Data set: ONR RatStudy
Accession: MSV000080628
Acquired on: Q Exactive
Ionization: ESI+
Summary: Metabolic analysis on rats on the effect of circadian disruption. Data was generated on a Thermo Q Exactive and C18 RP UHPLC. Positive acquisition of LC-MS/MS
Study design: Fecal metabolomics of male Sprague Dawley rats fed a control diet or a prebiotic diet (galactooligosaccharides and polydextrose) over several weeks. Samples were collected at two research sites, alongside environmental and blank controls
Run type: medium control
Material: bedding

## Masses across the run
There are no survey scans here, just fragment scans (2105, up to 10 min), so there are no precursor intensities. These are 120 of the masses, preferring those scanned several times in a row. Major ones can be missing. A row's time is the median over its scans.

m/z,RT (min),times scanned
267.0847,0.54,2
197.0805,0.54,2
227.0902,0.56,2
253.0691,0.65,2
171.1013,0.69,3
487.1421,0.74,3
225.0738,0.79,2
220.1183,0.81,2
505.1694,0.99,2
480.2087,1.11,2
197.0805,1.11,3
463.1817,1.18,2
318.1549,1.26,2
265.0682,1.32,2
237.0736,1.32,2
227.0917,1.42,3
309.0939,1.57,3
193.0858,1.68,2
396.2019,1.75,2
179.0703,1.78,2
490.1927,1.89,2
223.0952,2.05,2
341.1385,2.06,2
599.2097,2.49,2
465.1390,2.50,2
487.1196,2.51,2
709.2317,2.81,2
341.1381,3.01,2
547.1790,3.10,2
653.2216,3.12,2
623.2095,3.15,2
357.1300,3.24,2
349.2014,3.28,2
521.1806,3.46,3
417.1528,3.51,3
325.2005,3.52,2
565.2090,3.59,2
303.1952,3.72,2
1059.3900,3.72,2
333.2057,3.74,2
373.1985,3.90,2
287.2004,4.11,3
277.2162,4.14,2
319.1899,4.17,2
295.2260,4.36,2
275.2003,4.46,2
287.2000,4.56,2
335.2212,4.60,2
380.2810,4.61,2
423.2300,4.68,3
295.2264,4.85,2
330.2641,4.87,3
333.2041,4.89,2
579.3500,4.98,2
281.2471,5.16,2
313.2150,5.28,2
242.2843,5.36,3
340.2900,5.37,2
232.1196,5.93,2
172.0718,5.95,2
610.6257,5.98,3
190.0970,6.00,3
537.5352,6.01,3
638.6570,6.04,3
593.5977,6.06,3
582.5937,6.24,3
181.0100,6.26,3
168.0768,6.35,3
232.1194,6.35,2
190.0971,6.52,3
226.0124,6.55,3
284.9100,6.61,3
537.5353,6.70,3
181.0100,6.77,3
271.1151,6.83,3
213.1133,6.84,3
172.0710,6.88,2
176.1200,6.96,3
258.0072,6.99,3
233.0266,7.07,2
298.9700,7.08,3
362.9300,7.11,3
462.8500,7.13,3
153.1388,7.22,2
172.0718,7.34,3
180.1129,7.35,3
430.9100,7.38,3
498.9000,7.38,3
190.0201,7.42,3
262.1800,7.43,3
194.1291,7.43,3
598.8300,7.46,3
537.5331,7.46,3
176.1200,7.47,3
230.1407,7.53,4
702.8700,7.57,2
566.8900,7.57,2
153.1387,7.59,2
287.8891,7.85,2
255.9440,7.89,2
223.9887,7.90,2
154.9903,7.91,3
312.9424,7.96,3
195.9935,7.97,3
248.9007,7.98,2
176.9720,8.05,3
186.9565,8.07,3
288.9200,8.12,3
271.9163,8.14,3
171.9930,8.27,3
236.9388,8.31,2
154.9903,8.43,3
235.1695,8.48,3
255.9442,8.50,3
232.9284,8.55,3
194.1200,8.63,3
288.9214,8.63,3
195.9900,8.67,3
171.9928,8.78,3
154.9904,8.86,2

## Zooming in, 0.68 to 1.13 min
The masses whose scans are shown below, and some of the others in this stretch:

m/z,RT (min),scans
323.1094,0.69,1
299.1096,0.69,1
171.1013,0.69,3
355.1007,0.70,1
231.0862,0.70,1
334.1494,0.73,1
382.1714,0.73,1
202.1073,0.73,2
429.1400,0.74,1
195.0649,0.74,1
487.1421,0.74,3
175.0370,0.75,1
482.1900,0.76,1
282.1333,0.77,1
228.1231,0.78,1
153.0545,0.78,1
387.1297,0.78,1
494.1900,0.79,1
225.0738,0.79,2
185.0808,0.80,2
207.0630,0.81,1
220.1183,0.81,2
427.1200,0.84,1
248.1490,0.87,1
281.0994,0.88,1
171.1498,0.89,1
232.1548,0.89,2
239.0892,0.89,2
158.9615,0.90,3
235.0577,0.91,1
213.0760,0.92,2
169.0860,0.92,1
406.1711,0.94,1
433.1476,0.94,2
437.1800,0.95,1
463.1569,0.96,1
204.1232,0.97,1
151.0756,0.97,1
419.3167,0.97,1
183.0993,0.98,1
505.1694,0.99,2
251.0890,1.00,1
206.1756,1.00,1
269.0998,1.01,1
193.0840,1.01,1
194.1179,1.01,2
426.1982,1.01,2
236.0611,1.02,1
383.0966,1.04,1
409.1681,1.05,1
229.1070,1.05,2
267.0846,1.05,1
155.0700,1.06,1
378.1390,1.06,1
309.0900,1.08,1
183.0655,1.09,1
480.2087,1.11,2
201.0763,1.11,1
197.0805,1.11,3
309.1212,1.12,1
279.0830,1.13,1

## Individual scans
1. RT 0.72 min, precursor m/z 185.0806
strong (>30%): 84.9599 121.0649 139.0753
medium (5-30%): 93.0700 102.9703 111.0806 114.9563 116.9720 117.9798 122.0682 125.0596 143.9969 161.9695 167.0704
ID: The ion is C9H13O4+.
Annotated peaks:
  167.0704 C9H11O3+ (loss of H2O)
  139.0753 C8H11O2+ (loss of CH2O2)
  125.0596 C7H9O2+ (loss of C2H4O2)
  121.0649 C8H9O+ (loss of CH2O2 + H2O)
  111.0806 C7H11O+ (loss of C2H2O3)
  93.0700 C7H9+ (loss of C2H4O4)

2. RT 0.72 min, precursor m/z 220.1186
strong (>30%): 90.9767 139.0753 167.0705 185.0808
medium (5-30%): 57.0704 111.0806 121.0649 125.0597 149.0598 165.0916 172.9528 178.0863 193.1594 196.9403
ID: Likely formula C9H14O5 ([M+NH4]+, ion C9H18NO5+).
Annotated peaks:
  185.0808 C9H13O4+ (loss of H2O + NH3)
  167.0705 C9H11O3+ (loss of 2 H2O + NH3)
  149.0598 C9H9O2+
  139.0753 C8H11O2+
  125.0597 C7H9O2+
  121.0649 C8H9O+
  111.0806 C7H11O+
  57.0704 C4H9+

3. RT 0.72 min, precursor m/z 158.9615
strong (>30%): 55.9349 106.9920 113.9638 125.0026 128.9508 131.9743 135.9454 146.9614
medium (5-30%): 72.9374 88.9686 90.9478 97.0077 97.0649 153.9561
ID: Reads as salt cluster ion.

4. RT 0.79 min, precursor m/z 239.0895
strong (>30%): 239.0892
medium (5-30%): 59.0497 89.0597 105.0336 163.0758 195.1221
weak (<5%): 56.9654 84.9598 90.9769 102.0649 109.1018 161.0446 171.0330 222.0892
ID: Low-mass fragments fit 109.1018 C8H13+, 89.0597 C4H9O2+, 59.0497 C3H7O+. Commonly read as 89.0597 (polyethylene glycol unit), though other structures fit. Formula: undetermined. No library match.

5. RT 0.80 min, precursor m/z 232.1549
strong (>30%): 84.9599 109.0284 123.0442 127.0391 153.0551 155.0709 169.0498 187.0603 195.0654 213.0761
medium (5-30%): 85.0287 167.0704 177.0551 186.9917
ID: Likely formula C11H18O4 ([M+NH4]+, ion C11H22NO4+). Some main peaks are unassigned, so the spectrum may be mixed.

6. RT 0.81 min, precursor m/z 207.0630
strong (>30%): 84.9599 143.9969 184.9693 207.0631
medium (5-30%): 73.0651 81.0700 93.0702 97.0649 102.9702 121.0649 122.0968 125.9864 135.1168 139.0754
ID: The ion is C9H12NaO4+. Another ion of the same compound would help confirm this. Some main peaks are unassigned, so the spectrum may be mixed.

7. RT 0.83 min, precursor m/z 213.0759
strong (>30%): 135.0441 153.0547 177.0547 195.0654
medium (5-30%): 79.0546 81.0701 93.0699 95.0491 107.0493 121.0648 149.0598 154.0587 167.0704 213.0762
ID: The ion is C10H13O5+.
Annotated peaks:
  213.0762 C10H13O5+ (precursor)
  195.0654 C10H11O4+ (loss of H2O)
  177.0547 C10H9O3+ (loss of 2 H2O)
  167.0704 C9H11O3+ (loss of CH2O2)
  153.0547 C8H9O3+ (loss of C2H4O2)
  149.0598 C9H9O2+ (loss of CH2O2 + H2O)
  135.0441 C8H7O2+ (loss of C2H6O3)
  121.0648 C8H9O+ (loss of C2H4O4)
  107.0493 C7H7O+
  95.0491 C6H7O+
  93.0699 C7H9+
  81.0701 C6H9+
  79.0546 C6H7+

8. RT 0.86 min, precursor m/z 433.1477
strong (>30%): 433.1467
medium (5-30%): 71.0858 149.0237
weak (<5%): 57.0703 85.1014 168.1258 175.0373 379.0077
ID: Low-mass fragments fit 85.1014 C6H13+, 71.0858 C5H11+, 57.0703 C4H9+. Formula: undetermined. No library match.

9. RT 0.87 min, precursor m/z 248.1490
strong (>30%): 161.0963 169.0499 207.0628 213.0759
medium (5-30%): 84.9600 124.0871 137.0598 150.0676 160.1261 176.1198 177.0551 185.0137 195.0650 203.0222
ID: Tentative composition C11H22NO5+. Another ion of the same compound would help confirm this.

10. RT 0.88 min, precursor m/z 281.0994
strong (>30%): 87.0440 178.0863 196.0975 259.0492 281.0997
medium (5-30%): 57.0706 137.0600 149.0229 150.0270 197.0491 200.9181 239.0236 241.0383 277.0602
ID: Tentative composition C10H13N6O4+. This scan alone may not settle the call.

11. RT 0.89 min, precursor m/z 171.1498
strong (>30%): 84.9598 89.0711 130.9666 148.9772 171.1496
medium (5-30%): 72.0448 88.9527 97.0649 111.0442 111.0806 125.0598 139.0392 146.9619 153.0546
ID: Tentative composition C9H19N2O+. Some main peaks are unassigned, so the spectrum may be mixed.

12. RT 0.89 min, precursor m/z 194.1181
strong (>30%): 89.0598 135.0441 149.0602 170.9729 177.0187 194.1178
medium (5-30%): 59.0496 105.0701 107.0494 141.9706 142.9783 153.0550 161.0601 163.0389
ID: Likely formula C11H15NO2 ([M+H]+, ion C11H16NO2+).
Chance of each structure for C11H15NO2 [M+H]+:
  3,4-Methylenedioxy-N-methylamphetamine (MDMA), CNC(C)Cc1ccc2c(c1)OCO2 0.26
  1,3-Benzodioxolylbutanamine, CCC(N)Cc1ccc2c(c1)OCO2 0.04
  not listed 0.70
Annotated peaks:
  194.1178 C11H16NO2+ (precursor)
  149.0602 C9H9O2+ (loss of C2H7N)
  135.0441 C8H7O2+ (loss of C3H9N)
  107.0494 C7H7O+ (loss of C4H9NO)
  105.0701 C8H9+ (loss of C3H7NO2)
  59.0496 C3H7O+

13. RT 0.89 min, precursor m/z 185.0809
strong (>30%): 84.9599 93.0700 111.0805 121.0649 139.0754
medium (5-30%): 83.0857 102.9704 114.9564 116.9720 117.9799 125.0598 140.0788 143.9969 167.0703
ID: Appears at about the same time as scan 2, and the two masses fit one molecule, C9H14O5, as [M+NH4]+ there and [M+H-H2O]+ here. The ion is then C9H13O4+.
Annotated peaks:
  167.0703 C9H11O3+ (loss of H2O)
  139.0754 C8H11O2+ (loss of CH2O2)
  125.0598 C7H9O2+ (loss of C2H4O2)
  121.0649 C8H9O+ (loss of CH2O2 + H2O)
  111.0805 C7H11O+ (loss of C2H2O3)
  93.0700 C7H9+ (loss of C2H4O4)
  83.0857 C6H11+

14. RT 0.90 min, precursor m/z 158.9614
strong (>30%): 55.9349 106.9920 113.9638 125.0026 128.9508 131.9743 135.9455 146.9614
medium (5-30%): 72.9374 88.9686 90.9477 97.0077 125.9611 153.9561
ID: Reads as salt cluster ion.

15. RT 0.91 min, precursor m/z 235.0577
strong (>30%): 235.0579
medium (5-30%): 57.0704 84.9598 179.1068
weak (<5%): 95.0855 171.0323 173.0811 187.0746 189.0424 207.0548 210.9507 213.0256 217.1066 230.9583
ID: Tentative composition C10H12NaO5+. Another ion of the same compound would help confirm this.

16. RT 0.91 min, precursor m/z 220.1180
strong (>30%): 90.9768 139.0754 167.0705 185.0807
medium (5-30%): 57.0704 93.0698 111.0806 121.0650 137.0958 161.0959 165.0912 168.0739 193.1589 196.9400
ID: Likely formula C9H14O5 ([M+NH4]+, ion C9H18NO5+).
Annotated peaks:
  185.0807 C9H13O4+ (loss of H2O + NH3)
  167.0705 C9H11O3+ (loss of 2 H2O + NH3)
  139.0754 C8H11O2+
  121.0650 C8H9O+
  111.0806 C7H11O+
  93.0698 C7H9+
  57.0704 C4H9+

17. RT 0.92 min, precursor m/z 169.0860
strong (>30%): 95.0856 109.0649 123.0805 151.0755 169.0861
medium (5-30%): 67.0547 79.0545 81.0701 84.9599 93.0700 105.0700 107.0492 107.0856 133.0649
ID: Level 3: related to the [M+H]+ ion of Terrein, CCCC1CC(=O)C(=O)C1=O, with +CH2 (+14.0157 Da). (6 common, 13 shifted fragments) Ion C9H13O3+, neutral C9H12O3. Most simply one more CH2 (methylated form or homolog), position undetermined. The link is tentative.
Annotated peaks:
  169.0861 C9H13O3+ (precursor)
  151.0755 C9H11O2+ (loss of H2O)
  133.0649 C9H9O+ (loss of 2 H2O)
  123.0805 C8H11O+ (loss of CH2O2)
  109.0649 C7H9O+ (loss of C2H4O2)
  107.0856 C8H11+ (loss of CH2O3)
  107.0492 C7H7O+ (loss of C2H6O2)
  105.0700 C8H9+ (loss of CH2O2 + H2O)
  95.0856 C7H11+ (loss of C2H2O3)
  93.0700 C7H9+ (loss of C2H4O3)
  81.0701 C6H9+ (loss of C3H4O3)
  79.0545 C6H7+ (loss of C3H6O3)
  67.0547 C5H7+

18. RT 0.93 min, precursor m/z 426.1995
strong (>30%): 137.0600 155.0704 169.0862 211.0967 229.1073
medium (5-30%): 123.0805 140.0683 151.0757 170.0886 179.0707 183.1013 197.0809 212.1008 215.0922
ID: Likely formula C17H28O11 ([M+NH4]+, ion C17H32NO11+).
Annotated peaks:
  229.1073 C11H17O5+
  215.0922 C10H15O5+
  211.0967 C11H15O4+
  197.0809 C10H13O4+
  183.1013 C10H15O3+
  179.0707 C10H11O3+
  169.0862 C9H13O3+
  155.0704 C8H11O3+
  151.0757 C9H11O2+
  137.0600 C8H9O2+
  123.0805 C8H11O+

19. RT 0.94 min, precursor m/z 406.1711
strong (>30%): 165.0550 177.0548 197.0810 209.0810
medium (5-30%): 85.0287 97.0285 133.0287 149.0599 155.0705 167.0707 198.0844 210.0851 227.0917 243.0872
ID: Likely formula C17H24O10 ([M+NH4]+, ion C17H28NO10+).
Chance of each structure for C17H24O10 [M+NH4]+:
  COc1cc(C2OC3C(OC2CO)OC(CO)C(O)C3O)cc(OC)c1O 0.07
  COc1ccc(C2OC3C(OC2CO)OC(CO)C(O)C3O)c(OC)c1O 0.06
  not listed 0.87
Annotated peaks:
  243.0872 C11H15O6+
  227.0917 C11H15O5+
  209.0810 C11H13O4+
  197.0810 C10H13O4+
  177.0548 C10H9O3+
  167.0707 C9H11O3+
  165.0550 C9H9O3+
  155.0705 C8H11O3+
  149.0599 C9H9O2+
  133.0287 C8H5O2+
  97.0285 C5H5O2+
  85.0287 C4H5O2+

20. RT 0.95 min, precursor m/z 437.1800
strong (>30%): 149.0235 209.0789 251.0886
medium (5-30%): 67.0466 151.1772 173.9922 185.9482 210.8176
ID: Tentative composition C18H30KN4O6+. Another ion of the same compound would help confirm this.
Annotated peaks:
  209.0789 C7H14KN4O+

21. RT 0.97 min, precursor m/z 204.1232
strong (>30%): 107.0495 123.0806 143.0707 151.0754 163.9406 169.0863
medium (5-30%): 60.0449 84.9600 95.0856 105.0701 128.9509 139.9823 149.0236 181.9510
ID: Tentative composition C9H18NO4+.
Annotated peaks:
  169.0863 C9H13O3+ (loss of H2O + NH3)
  151.0754 C9H11O2+ (loss of 2 H2O + NH3)
  143.0707 C7H11O3+ (loss of C2H7NO)
  123.0806 C8H11O+
  107.0495 C7H7O+
  105.0701 C8H9+
  95.0856 C7H11+

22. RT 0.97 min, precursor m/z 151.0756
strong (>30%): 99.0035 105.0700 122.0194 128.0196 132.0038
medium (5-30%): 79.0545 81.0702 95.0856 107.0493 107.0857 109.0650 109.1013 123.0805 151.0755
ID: Appears at about the same time as scan 17, and the two masses fit one molecule, C9H12O3, as [M+H]+ there and [M+H-H2O]+ here. So this ion is probably C9H11O2+.

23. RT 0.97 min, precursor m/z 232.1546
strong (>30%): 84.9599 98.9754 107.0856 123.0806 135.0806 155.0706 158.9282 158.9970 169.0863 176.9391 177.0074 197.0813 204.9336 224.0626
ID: Tentative composition C11H22NO4+. Some main peaks are unassigned, so the spectrum may be mixed.

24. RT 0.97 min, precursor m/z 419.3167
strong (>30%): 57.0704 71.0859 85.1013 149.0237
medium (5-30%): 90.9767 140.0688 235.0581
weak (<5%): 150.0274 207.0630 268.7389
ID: Likely formula C26H42O4 ([M+H]+, ion C26H43O4+). Likely class: Benzene and substituted derivatives.
Annotated peaks:
  149.0237 C8H5O3+
  85.1013 C6H13+
  71.0859 C5H11+
  57.0704 C4H9+

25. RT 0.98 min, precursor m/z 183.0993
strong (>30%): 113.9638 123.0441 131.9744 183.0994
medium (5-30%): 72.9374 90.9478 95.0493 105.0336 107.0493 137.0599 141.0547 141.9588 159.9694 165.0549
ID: Tentative composition C6H11N6O+. The call may need more than this one scan.

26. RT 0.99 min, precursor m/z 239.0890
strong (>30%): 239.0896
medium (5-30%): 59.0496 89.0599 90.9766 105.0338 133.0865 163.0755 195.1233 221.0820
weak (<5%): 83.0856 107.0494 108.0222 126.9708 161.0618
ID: [M+Na]+ of C10H16O5, probably Lactone G (AA-DEG), O=C1CCCCC(=O)OCCOCCO1. Another ion of the same compound would help confirm this.
Annotated peaks:
  239.0896 C10H16NaO5+ (precursor)
  163.0755 C10H11O2+
  133.0865 C6H13O3+
  107.0494 C7H7O+
  105.0338 C7H5O+
  89.0599 C4H9O2+
  83.0856 C6H11+
  59.0496 C3H7O+

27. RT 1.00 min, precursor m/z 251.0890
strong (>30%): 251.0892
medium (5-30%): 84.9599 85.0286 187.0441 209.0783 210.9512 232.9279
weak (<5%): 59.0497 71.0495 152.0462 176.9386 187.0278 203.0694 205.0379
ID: The ion is C11H16NaO5+. Another ion of the same compound would help confirm this.

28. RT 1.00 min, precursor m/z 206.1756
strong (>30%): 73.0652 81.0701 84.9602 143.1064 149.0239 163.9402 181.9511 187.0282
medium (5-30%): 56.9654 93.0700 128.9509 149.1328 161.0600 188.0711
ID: Tentative composition C10H24NO3+. Some main peaks are unassigned, so the spectrum may be mixed.

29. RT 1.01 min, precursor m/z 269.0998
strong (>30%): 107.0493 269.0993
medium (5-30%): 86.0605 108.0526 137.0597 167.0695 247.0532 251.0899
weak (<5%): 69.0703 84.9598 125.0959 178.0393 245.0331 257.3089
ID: Likely formula C11H18O6 ([M+Na]+, ion C11H18NaO6+). Another ion of the same compound would help confirm this.
Annotated peaks:
  269.0993 C11H18NaO6+ (precursor)
  251.0899 C11H16NaO5+ (loss of H2O)
  167.0695 C9H11O3+
  137.0597 C8H9O2+
  125.0959 C8H13O+
  107.0493 C7H7O+

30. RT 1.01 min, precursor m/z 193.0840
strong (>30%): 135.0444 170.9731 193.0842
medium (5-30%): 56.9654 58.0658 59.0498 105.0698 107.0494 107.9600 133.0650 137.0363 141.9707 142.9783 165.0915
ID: Tentative composition C9H14NaO3+. Another ion of the same compound would help confirm this.

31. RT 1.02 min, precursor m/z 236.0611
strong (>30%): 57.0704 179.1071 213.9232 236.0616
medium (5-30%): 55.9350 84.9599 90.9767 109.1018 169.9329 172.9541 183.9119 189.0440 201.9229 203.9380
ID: Low-mass fragments fit 57.0704 C4H9+. Formula: undetermined. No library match.

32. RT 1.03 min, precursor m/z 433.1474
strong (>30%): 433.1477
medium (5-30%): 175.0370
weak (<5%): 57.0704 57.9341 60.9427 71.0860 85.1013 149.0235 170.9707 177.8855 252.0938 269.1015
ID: Low-mass fragments fit 85.1013 C6H13+, 71.0860 C5H11+, 57.0704 C4H9+. Formula: undetermined. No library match.

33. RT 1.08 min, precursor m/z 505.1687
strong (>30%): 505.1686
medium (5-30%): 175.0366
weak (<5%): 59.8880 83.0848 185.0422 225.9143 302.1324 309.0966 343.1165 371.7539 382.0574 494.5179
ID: Likely formula C23H30O11 ([M+Na]+, ion C23H30NaO11+).
Annotated peaks:
  505.1686 C23H30NaO11+ (precursor)
  343.1165 C17H20NaO6+
  185.0422 C6H10NaO5+
  175.0366 C8H8NaO3+
  83.0848 C6H11+

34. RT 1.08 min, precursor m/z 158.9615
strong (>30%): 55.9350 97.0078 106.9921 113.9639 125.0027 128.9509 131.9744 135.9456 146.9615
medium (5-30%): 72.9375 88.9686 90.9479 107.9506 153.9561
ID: Reads as salt cluster ion.

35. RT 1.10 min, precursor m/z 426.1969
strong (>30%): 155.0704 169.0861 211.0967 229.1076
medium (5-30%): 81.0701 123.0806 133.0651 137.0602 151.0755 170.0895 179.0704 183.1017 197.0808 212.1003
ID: Likely formula C17H28O11 ([M+NH4]+, ion C17H32NO11+).
Annotated peaks:
  229.1076 C11H17O5+
  211.0967 C11H15O4+
  197.0808 C10H13O4+
  183.1017 C10H15O3+
  179.0704 C10H11O3+
  169.0861 C9H13O3+
  155.0704 C8H11O3+
  151.0755 C9H11O2+
  137.0602 C8H9O2+
  133.0651 C9H9O+
  123.0806 C8H11O+
  81.0701 C6H9+

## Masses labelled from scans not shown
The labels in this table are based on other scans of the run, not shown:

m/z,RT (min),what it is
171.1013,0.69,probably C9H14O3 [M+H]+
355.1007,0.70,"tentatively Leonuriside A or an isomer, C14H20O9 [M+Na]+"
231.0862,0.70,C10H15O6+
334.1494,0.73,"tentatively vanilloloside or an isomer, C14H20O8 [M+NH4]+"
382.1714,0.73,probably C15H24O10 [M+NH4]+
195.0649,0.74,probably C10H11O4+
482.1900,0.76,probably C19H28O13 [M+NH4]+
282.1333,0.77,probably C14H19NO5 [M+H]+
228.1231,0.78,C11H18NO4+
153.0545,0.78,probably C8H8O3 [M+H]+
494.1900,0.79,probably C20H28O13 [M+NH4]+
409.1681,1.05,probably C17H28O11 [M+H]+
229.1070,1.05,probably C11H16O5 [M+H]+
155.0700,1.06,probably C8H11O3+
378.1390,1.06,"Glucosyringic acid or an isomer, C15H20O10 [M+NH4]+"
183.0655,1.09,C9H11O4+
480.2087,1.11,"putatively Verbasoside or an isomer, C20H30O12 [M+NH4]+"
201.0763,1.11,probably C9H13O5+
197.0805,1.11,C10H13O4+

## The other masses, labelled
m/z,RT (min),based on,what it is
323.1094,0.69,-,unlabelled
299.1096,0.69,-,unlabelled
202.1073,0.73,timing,probably [M+NH4]+ of the molecule that gives 185.0808 (C9H12O4)
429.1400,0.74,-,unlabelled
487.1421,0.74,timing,probably [M+Na]+ of the molecule that gives 482.1900 (C19H28O13)
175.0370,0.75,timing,probably [M+Na]+ of the molecule that gives 153.0545 (C8H8O3)
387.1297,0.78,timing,probably [M+Na]+ of the molecule that gives 382.1714 (C15H24O10)
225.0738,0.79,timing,probably [M+Na]+ of the molecule that gives 220.1183 (C9H14O5)
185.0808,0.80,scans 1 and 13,probably C9H12O4 [M+H]+
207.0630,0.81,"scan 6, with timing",probably [M+Na]+ of the molecule that gives 185.0808 (C9H12O4)
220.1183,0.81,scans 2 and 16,probably C9H14O5 [M+NH4]+
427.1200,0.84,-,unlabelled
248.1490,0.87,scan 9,tentatively C11H22NO5+
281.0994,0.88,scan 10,tentatively C10H13N6O4+
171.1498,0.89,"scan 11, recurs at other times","tentatively C9H19N2O+ (the spectrum may be mixed) (perhaps background, or a peak's tail)"
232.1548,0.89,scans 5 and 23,probably C11H18O4 [M+NH4]+ (the spectrum may be mixed)
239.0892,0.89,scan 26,"likely Lactone G (AA-DEG), C10H16O5 [M+Na]+, usually a lab contaminant"
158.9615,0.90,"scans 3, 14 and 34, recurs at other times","probably a salt cluster ion (perhaps background, or a peak's tail)"
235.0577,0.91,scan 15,tentatively C10H12NaO5+
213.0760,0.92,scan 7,C10H13O5+
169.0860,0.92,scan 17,probably C9H12O3 [M+H]+
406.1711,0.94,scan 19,probably C17H24O10 [M+NH4]+
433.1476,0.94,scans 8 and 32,unlabelled
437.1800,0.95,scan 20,tentatively C18H30KN4O6+
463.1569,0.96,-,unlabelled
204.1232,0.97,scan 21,tentatively C9H18NO4+
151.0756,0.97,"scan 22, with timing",probably [M+H-H2O]+ of the molecule that gives 169.0860 (C9H12O3)
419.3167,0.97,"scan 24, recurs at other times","probably C26H42O4 [M+H]+ (perhaps background, or a peak's tail)"
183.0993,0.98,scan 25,tentatively C6H11N6O+
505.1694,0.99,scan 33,probably C23H30O11 [M+Na]+
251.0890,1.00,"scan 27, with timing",probably [M+Na]+ of the molecule that gives 229.1070 (C11H16O5)
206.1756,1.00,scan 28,tentatively C10H24NO3+ (the spectrum may be mixed)
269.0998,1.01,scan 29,probably C11H18O6 [M+Na]+
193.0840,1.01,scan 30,tentatively C9H14NaO3+
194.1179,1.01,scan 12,probably C11H15NO2 [M+H]+
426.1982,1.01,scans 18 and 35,probably C17H28O11 [M+NH4]+
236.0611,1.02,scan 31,unlabelled
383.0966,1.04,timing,probably [M+Na]+ of the molecule that gives 378.1390 (Glucosyringic acid or an isomer)
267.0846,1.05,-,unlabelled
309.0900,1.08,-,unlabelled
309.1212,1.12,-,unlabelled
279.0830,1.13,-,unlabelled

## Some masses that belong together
- At 0.73 min, 2 masses probably come from one molecule, C15H24O10: 382.1714 [M+NH4]+ and 387.1297 [M+Na]+.
- At 0.76 min, 2 masses probably come from one molecule, C19H28O13: 482.1900 [M+NH4]+ and 487.1421 [M+Na]+.
- At 0.78 min, 2 masses probably come from one molecule, C8H8O3: 153.0545 [M+H]+ and 175.0370 [M+Na]+.
- At 0.80 min, 3 masses probably come from one molecule, C9H12O4: 185.0808 [M+H]+, 207.0630 [M+Na]+ and 202.1073 [M+NH4]+.
- At 0.81 min, 2 masses probably come from one molecule, C9H14O5: 220.1183 [M+NH4]+ and 225.0738 [M+Na]+.
- At 0.92 min, 2 masses probably come from one molecule, C9H12O3: 169.0860 [M+H]+ and 151.0756 [M+H-H2O]+.
- At 1.05 min, 2 masses probably come from one molecule, C11H16O5: 229.1070 [M+H]+ and 251.0890 [M+Na]+.
- At 1.06 min, 2 masses probably come from one molecule, Glucosyringic acid or an isomer (C15H20O10): 378.1390 [M+NH4]+ and 383.0966 [M+Na]+.